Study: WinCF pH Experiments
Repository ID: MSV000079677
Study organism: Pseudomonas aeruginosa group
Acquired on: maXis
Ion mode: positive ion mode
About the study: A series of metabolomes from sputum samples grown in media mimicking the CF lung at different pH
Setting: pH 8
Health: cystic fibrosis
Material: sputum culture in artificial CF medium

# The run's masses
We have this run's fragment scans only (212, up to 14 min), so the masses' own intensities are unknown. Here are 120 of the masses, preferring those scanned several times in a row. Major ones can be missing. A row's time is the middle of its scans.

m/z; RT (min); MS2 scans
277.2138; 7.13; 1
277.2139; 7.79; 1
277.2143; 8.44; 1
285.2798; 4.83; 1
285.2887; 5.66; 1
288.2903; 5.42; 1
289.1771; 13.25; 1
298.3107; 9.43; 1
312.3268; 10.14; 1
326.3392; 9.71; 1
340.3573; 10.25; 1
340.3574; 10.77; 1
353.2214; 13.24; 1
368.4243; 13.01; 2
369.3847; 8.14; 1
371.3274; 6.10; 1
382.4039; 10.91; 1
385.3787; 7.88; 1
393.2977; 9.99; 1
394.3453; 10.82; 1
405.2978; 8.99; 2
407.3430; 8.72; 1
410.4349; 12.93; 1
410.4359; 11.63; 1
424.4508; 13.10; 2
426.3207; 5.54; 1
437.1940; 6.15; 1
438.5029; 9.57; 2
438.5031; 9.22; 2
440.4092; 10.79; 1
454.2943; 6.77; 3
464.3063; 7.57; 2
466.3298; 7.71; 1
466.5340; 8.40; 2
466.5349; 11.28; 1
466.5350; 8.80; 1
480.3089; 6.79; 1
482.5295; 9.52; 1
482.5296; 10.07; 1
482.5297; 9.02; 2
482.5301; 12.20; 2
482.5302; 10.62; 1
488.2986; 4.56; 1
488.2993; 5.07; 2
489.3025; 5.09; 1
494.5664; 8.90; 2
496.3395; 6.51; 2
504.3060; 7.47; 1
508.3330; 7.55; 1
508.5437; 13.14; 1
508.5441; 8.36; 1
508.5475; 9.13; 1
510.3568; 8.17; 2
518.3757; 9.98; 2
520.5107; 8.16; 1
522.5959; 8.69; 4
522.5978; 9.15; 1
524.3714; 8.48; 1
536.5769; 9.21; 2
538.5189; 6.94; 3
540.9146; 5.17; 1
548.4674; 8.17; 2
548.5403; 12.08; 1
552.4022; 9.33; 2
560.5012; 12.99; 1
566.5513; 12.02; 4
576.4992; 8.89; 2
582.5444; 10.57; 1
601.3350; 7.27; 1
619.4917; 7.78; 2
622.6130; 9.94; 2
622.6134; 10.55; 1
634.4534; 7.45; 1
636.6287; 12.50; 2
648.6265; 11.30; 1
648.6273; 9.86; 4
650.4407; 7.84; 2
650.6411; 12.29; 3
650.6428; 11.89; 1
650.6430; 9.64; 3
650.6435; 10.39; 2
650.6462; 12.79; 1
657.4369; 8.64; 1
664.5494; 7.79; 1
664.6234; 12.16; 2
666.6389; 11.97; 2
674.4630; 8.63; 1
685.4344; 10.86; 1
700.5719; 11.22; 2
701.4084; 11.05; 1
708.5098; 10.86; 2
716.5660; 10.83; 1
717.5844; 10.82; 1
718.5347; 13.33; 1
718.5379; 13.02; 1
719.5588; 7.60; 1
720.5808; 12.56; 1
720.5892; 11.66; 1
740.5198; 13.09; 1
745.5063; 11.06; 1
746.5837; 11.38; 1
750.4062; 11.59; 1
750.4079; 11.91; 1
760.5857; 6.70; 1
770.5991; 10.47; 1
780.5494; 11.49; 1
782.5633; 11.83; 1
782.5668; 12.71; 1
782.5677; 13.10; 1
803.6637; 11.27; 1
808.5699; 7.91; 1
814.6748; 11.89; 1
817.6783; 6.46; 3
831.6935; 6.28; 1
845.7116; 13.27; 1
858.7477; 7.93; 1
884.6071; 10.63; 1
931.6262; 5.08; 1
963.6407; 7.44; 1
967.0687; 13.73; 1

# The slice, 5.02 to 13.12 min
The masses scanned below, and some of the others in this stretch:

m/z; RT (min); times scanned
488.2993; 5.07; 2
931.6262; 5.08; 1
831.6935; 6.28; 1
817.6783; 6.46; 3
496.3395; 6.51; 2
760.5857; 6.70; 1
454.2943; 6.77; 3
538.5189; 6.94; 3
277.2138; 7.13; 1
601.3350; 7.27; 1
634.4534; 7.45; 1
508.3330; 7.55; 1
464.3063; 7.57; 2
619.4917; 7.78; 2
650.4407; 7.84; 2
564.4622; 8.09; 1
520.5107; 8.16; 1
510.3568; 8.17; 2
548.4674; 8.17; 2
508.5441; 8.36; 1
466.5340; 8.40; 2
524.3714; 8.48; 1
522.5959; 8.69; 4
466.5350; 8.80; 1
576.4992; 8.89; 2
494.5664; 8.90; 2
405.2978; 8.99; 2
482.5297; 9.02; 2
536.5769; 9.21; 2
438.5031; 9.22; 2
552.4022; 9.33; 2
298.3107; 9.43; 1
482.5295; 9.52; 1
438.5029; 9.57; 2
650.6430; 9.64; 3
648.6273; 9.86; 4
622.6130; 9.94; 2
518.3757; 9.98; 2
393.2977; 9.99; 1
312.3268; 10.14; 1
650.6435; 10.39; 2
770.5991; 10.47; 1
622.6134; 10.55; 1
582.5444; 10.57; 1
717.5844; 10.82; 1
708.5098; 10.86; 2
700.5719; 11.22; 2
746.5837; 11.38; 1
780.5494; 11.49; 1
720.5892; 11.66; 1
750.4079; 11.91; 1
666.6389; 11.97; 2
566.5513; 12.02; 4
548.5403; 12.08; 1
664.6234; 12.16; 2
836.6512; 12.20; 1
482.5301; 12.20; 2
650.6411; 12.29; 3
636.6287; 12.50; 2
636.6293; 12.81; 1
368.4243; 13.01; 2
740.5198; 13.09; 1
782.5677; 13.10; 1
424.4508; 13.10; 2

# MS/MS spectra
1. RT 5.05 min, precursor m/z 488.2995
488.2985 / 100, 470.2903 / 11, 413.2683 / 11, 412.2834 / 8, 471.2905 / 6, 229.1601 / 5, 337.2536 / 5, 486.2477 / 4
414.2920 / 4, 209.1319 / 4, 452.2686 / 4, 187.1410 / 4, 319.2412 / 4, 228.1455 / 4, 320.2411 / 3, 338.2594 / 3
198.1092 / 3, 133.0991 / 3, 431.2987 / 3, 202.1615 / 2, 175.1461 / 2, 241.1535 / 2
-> glycocholic acid, CC(CCC(=O)NCC(=O)O)C1CCC2C3C(O)CC4CC(O)CCC4(C)C3CC(O)C12C or a close isomer (C26H43NO6, [M+Na]+). Class: Steroids and steroid derivatives.
Ranked candidates for C26H43NO6 [M+Na]+: glycocholic acid, CC(CCC(=O)NCC(=O)O)C1CCC2C3C(O)CC4CC(O)CCC4(C)C3CC(O)C12C, p=29%; CC(CCC(=O)NCC(=O)O)C1CCC2C3(O)CCC4CC(O)CCC4(C)C3CC(O)C12C, p=8%; glycohyocholic acid, CC(CCC(=O)NCC(=O)O)C1CCC2C3C(O)C(O)C4CC(O)CCC4(C)C3CCC12C, p=6%; CC(CCC(=O)NCC(=O)O)C1CCC2C3CC(O)C4CC(O)CCC4(C)C3CC(O)C12C, p=4%; other, p=53%

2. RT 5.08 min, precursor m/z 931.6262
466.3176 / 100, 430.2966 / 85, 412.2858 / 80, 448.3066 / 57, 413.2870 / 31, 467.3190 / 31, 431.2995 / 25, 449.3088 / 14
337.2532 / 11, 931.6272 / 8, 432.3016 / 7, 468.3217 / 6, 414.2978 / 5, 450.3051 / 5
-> Elutes with scan 1, and together they fit one molecule, C26H43NO6, as [M+Na]+ there and [2M+H]+ here. That would make the ion C52H87N2O12+.

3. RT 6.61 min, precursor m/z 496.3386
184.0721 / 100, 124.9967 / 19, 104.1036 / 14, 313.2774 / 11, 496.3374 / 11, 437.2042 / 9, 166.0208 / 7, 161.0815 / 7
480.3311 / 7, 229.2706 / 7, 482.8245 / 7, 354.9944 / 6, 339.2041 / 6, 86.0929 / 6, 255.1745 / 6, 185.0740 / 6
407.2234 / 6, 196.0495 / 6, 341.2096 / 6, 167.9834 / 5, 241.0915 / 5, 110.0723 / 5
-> Ion formula C24H51NO7P+; adduct and structure open. Class: Glycerophospholipids.

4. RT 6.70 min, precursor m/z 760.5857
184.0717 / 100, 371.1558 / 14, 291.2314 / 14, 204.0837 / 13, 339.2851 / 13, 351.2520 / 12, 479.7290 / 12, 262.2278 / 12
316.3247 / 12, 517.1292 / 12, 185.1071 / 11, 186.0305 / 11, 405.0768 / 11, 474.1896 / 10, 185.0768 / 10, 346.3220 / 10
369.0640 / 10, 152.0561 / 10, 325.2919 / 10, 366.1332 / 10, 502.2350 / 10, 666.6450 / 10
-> phosphatidylcholine; PC 34:1; C42H82NO8P; [M+H]+. Only the total of carbons and double bonds is known.

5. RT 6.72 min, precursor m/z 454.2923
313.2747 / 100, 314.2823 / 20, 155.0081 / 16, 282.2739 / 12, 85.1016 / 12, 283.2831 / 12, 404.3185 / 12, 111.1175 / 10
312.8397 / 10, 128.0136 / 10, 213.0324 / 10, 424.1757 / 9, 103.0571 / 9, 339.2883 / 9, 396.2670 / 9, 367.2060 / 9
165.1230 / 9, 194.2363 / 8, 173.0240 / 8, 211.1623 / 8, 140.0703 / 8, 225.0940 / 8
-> [M+H]+ of LPE 16:0, C21H44NO7P (rule-based lipid annotation).

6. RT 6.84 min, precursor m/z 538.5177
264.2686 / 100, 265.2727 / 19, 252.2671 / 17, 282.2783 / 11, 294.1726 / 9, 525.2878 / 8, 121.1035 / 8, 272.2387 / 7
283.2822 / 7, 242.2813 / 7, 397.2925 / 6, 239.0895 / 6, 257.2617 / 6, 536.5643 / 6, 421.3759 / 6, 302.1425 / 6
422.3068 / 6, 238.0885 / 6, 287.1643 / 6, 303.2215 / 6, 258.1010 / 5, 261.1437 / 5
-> Fragments are those of a ceramide. Mass fits Cer 18:1;O2/16:0, C34H67NO3, as [M+H]+. Double-bond positions are not determined.

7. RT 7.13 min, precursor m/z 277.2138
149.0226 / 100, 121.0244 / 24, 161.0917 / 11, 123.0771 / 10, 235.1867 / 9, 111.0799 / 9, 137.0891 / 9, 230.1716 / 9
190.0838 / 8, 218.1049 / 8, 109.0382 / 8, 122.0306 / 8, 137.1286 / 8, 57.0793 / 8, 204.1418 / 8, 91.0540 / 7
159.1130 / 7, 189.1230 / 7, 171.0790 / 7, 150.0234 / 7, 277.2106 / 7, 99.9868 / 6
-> Formula: undetermined. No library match.

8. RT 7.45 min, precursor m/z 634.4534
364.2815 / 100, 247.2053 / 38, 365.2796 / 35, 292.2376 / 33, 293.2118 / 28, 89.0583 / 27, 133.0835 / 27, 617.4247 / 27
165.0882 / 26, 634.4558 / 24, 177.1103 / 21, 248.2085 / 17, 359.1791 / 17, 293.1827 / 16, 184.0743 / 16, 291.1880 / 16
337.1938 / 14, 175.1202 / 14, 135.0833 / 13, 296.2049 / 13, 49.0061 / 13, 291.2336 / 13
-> Precursor loses NH3 to 617.4247. Tentatively Nonoxynol-9, CCCCCCCCCc1ccc(OCCOCCOCCOCCOCCOCCOCCOCCOCCO)cc1 (C33H60O10, [M+NH4]+). Class: Phenol ethers.
Ranked candidates for C33H60O10 [M+NH4]+: Nonoxynol-9, CCCCCCCCCc1ccc(OCCOCCOCCOCCOCCOCCOCCOCCOCCO)cc1, p=62%; CCCCCCCCCc1ccccc1OCCOCCOCCOCCOCCOCCOCCOCCOCCO, p=3%; other, p=35%

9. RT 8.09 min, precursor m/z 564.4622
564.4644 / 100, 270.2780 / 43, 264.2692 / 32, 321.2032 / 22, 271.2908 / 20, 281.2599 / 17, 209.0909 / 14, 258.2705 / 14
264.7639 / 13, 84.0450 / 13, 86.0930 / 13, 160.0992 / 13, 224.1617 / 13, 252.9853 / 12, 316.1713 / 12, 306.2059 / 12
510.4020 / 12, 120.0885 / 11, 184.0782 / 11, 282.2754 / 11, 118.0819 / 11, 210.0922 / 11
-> Tentative composition C34H62NO5+. Some main peaks are unassigned, so the spectrum may be mixed.

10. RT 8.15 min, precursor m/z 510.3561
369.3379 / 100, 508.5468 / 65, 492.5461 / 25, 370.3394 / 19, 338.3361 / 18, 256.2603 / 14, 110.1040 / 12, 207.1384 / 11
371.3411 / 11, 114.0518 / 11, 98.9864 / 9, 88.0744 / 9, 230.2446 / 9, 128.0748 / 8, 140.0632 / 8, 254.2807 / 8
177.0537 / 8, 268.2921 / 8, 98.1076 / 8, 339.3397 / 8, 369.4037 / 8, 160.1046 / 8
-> lysophosphatidylethanolamine; LPE 20:0; C25H52NO7P; [M+H]+.

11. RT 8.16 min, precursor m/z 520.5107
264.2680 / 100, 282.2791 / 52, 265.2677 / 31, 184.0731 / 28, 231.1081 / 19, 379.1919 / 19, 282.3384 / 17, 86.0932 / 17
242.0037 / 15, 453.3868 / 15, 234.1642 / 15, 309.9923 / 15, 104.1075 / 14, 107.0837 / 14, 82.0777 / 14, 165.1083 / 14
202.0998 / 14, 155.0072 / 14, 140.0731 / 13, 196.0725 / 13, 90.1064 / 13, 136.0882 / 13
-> The fragments point to ceramide: Cer 18:1;O2/16:0, C34H67NO3, [M+H-H2O]+.

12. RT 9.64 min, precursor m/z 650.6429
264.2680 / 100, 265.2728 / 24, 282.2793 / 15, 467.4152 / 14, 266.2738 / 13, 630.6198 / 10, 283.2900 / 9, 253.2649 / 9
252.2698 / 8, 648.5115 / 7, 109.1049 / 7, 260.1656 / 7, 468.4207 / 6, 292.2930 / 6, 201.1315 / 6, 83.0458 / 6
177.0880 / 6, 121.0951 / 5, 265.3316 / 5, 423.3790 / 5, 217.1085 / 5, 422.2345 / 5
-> The fragments point to ceramide: Cer 18:1;O2/24:0, C42H83NO3, [M+H]+.

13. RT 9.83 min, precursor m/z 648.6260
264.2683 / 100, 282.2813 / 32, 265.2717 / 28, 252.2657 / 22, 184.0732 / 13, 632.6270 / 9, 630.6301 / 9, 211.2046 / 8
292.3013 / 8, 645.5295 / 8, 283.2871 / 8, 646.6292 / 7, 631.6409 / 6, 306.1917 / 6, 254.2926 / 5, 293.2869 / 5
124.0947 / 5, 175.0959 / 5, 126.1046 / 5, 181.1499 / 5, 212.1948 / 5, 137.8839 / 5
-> Fragments are those of a ceramide. Mass fits Cer 18:1;O2/24:1, C42H81NO3, as [M+H]+.

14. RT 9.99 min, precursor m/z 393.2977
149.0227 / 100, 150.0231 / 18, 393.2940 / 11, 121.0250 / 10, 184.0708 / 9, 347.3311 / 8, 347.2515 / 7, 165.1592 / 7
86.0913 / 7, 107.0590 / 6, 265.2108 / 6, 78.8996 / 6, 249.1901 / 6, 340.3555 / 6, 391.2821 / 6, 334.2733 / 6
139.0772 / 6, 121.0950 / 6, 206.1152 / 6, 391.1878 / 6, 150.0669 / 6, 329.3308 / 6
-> Formula: undetermined. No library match.

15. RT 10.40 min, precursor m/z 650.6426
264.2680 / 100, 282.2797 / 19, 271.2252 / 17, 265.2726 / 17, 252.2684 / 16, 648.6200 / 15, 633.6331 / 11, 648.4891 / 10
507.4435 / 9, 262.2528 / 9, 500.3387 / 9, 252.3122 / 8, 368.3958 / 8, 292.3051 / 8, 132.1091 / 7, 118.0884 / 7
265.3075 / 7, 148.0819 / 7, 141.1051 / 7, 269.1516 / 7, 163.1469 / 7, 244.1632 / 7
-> [M+H]+ of Cer 18:1;O2/24:0, C42H83NO3 (rule-based lipid annotation).

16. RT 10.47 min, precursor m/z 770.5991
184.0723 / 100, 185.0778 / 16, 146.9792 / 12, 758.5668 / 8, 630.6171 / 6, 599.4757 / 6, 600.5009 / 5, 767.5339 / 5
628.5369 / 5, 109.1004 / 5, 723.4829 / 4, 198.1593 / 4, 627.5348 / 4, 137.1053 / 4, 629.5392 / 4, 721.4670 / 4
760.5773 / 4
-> Tentatively the lipid PC O-36:4 (C44H82NO7P, [M+H]+). What was isolated is the M+2 isotope of that ion.

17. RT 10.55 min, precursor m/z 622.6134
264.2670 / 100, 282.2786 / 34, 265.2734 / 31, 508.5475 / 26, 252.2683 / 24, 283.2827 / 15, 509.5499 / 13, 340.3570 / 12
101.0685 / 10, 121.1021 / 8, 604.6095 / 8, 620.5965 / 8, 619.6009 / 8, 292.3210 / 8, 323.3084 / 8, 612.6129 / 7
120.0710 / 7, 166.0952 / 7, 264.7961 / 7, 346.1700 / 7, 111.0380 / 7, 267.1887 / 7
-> Level 3: Cer 18:1;O2/22:0 | C40H79NO3 | [M+H]+. Double-bond positions are not determined.

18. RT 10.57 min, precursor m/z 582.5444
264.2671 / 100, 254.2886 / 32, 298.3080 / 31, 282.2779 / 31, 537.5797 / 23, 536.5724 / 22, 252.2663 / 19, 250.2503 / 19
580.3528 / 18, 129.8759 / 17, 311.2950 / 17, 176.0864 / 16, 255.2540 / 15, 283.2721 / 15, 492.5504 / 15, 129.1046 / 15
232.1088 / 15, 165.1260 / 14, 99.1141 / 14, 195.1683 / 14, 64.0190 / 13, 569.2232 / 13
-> Tentative composition C36H72NO4+. Some main peaks are unassigned, so the spectrum may be mixed.

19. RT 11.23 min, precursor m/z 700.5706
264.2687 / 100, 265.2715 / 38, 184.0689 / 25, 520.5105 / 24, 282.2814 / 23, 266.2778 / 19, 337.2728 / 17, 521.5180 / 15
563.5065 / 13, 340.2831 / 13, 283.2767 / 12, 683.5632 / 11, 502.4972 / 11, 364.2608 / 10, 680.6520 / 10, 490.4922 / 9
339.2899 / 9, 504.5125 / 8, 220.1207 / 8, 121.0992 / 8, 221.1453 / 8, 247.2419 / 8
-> The fragments point to hexosylceramide: HexCer 18:1;O2/16:0, C40H77NO8, [M+H]+.

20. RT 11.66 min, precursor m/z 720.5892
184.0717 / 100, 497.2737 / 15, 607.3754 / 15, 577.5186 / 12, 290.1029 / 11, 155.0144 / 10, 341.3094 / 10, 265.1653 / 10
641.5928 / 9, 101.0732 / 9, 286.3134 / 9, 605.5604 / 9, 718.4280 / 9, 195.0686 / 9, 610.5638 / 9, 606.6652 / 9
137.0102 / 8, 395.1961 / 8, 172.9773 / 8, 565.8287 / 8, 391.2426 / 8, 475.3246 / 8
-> ether phosphatidylcholine; PC O-32:0; C40H82NO7P; [M+H]+.

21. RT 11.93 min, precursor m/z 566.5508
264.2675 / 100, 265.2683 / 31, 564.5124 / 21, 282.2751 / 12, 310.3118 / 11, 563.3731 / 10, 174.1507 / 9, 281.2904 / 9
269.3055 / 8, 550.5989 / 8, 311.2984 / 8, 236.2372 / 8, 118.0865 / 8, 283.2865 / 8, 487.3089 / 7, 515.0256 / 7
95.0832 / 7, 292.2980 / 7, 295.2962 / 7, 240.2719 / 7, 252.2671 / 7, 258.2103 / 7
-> Likely the lipid Cer 36:1;O2 (C36H71NO3, [M+H]+).

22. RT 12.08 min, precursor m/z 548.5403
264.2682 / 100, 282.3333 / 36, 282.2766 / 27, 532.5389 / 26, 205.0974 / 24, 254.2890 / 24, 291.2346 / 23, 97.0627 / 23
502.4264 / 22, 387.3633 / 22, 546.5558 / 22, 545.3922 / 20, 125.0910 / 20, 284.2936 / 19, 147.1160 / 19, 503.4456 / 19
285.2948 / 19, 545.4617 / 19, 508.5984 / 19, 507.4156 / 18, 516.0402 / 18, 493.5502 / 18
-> Lipid: Cer 18:1;O2/18:0 (C36H71NO3, [M+H-H2O]+).

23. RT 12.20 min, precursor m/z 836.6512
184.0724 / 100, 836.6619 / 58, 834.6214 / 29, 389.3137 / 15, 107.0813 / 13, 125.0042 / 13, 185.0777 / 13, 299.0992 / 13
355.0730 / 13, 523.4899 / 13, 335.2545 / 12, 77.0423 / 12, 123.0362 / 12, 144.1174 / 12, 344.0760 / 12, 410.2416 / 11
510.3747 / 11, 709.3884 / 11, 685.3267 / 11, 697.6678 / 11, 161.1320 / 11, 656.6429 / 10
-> Tentative composition C49H91NO7P+.

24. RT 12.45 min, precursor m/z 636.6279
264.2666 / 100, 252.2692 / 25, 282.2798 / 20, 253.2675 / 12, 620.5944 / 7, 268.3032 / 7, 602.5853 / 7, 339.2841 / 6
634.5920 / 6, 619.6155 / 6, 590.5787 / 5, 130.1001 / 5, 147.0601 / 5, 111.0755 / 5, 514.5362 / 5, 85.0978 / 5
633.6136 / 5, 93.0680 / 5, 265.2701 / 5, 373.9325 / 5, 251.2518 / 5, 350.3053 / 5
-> Lipid: Cer 18:1;O2/23:0 (C41H81NO3, [M+H]+).

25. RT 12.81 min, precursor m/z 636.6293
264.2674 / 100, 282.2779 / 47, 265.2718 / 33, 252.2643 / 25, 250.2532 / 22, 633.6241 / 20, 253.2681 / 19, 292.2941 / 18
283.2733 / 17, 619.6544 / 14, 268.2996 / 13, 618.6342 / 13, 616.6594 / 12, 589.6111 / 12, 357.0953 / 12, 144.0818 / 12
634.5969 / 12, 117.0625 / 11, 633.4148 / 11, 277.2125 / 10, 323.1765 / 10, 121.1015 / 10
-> Level 3: Cer 18:1;O2/23:0 | C41H81NO3 | [M+H]+. Double-bond positions are not determined.

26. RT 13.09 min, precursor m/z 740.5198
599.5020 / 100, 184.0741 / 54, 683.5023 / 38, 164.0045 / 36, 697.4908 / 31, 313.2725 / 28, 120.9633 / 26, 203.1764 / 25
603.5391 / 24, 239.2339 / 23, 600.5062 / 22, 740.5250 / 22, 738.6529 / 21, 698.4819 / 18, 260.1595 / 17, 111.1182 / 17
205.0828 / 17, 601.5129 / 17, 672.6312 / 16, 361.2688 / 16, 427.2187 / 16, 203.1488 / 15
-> Ion formula C39H76NNaO8P+; adduct and structure open. Class: Glycerophospholipids. Another ion of the same compound would help confirm this.

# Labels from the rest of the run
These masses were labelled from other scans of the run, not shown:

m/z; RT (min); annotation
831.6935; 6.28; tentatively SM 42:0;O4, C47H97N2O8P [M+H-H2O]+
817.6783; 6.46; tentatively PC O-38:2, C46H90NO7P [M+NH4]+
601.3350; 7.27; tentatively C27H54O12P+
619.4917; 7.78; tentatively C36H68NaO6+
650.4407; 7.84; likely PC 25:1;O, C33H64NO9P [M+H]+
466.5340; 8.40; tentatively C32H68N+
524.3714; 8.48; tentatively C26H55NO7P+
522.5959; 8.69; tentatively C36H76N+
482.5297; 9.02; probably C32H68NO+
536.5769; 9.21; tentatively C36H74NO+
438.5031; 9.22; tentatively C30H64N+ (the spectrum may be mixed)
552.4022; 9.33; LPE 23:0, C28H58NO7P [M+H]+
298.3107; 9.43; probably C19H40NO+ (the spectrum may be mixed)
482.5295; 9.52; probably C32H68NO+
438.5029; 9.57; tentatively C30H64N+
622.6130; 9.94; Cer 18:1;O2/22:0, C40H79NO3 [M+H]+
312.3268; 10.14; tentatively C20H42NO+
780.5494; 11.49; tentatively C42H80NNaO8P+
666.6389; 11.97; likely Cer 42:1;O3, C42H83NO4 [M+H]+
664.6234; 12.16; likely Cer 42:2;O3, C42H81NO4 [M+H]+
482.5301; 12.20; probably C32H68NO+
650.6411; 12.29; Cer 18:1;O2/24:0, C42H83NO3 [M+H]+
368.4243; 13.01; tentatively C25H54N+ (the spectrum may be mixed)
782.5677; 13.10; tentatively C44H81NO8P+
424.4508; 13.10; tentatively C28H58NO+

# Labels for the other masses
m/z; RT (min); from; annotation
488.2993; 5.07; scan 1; glycocholic acid or an isomer, C26H43NO6 [M+Na]+
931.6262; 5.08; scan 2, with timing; probably [2M+H]+ of the molecule that gives 488.2993 (glycocholic acid or an isomer)
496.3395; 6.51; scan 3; C24H51NO7P+
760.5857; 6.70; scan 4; PC 34:1, C42H82NO8P [M+H]+
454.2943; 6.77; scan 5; LPE 16:0, C21H44NO7P [M+H]+
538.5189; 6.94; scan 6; Cer 18:1;O2/16:0, C34H67NO3 [M+H]+
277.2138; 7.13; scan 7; not assigned
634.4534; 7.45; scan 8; tentatively Nonoxynol-9, C33H60O10 [M+NH4]+, usually a lab contaminant
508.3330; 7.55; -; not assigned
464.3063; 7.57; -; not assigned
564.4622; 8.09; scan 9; tentatively C34H62NO5+ (the spectrum may be mixed)
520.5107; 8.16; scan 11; Cer 18:1;O2/16:0, C34H67NO3 [M+H-H2O]+
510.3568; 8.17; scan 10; LPE 20:0, C25H52NO7P [M+H]+
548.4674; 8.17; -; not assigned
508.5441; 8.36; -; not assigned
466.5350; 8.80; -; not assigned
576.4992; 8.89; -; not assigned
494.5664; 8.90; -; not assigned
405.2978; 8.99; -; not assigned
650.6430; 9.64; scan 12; Cer 18:1;O2/24:0, C42H83NO3 [M+H]+
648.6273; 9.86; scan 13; Cer 18:1;O2/24:1, C42H81NO3 [M+H]+
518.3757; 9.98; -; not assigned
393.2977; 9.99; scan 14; not assigned
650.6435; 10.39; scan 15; Cer 18:1;O2/24:0, C42H83NO3 [M+H]+
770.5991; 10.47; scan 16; perhaps an isotope peak of C44H83NO7P+
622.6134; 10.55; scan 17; Cer 18:1;O2/22:0, C40H79NO3 [M+H]+
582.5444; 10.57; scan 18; tentatively C36H72NO4+ (the spectrum may be mixed)
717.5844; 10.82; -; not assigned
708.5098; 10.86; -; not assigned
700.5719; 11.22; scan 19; HexCer 18:1;O2/16:0, C40H77NO8 [M+H]+
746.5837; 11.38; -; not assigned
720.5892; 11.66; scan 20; PC O-32:0, C40H82NO7P [M+H]+
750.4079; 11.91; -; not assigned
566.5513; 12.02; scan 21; likely Cer 36:1;O2, C36H71NO3 [M+H]+
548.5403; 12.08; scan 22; Cer 18:1;O2/18:0, C36H71NO3 [M+H-H2O]+
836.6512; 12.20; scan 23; tentatively C49H91NO7P+
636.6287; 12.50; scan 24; Cer 18:1;O2/23:0, C41H81NO3 [M+H]+
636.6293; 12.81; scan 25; Cer 18:1;O2/23:0, C41H81NO3 [M+H]+
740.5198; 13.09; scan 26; probably C39H76NNaO8P+

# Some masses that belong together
- At 5.07 min, 2 masses probably come from one molecule, glycocholic acid or an isomer (C26H43NO6): 488.2993 [M+Na]+ and 931.6262 [2M+H]+.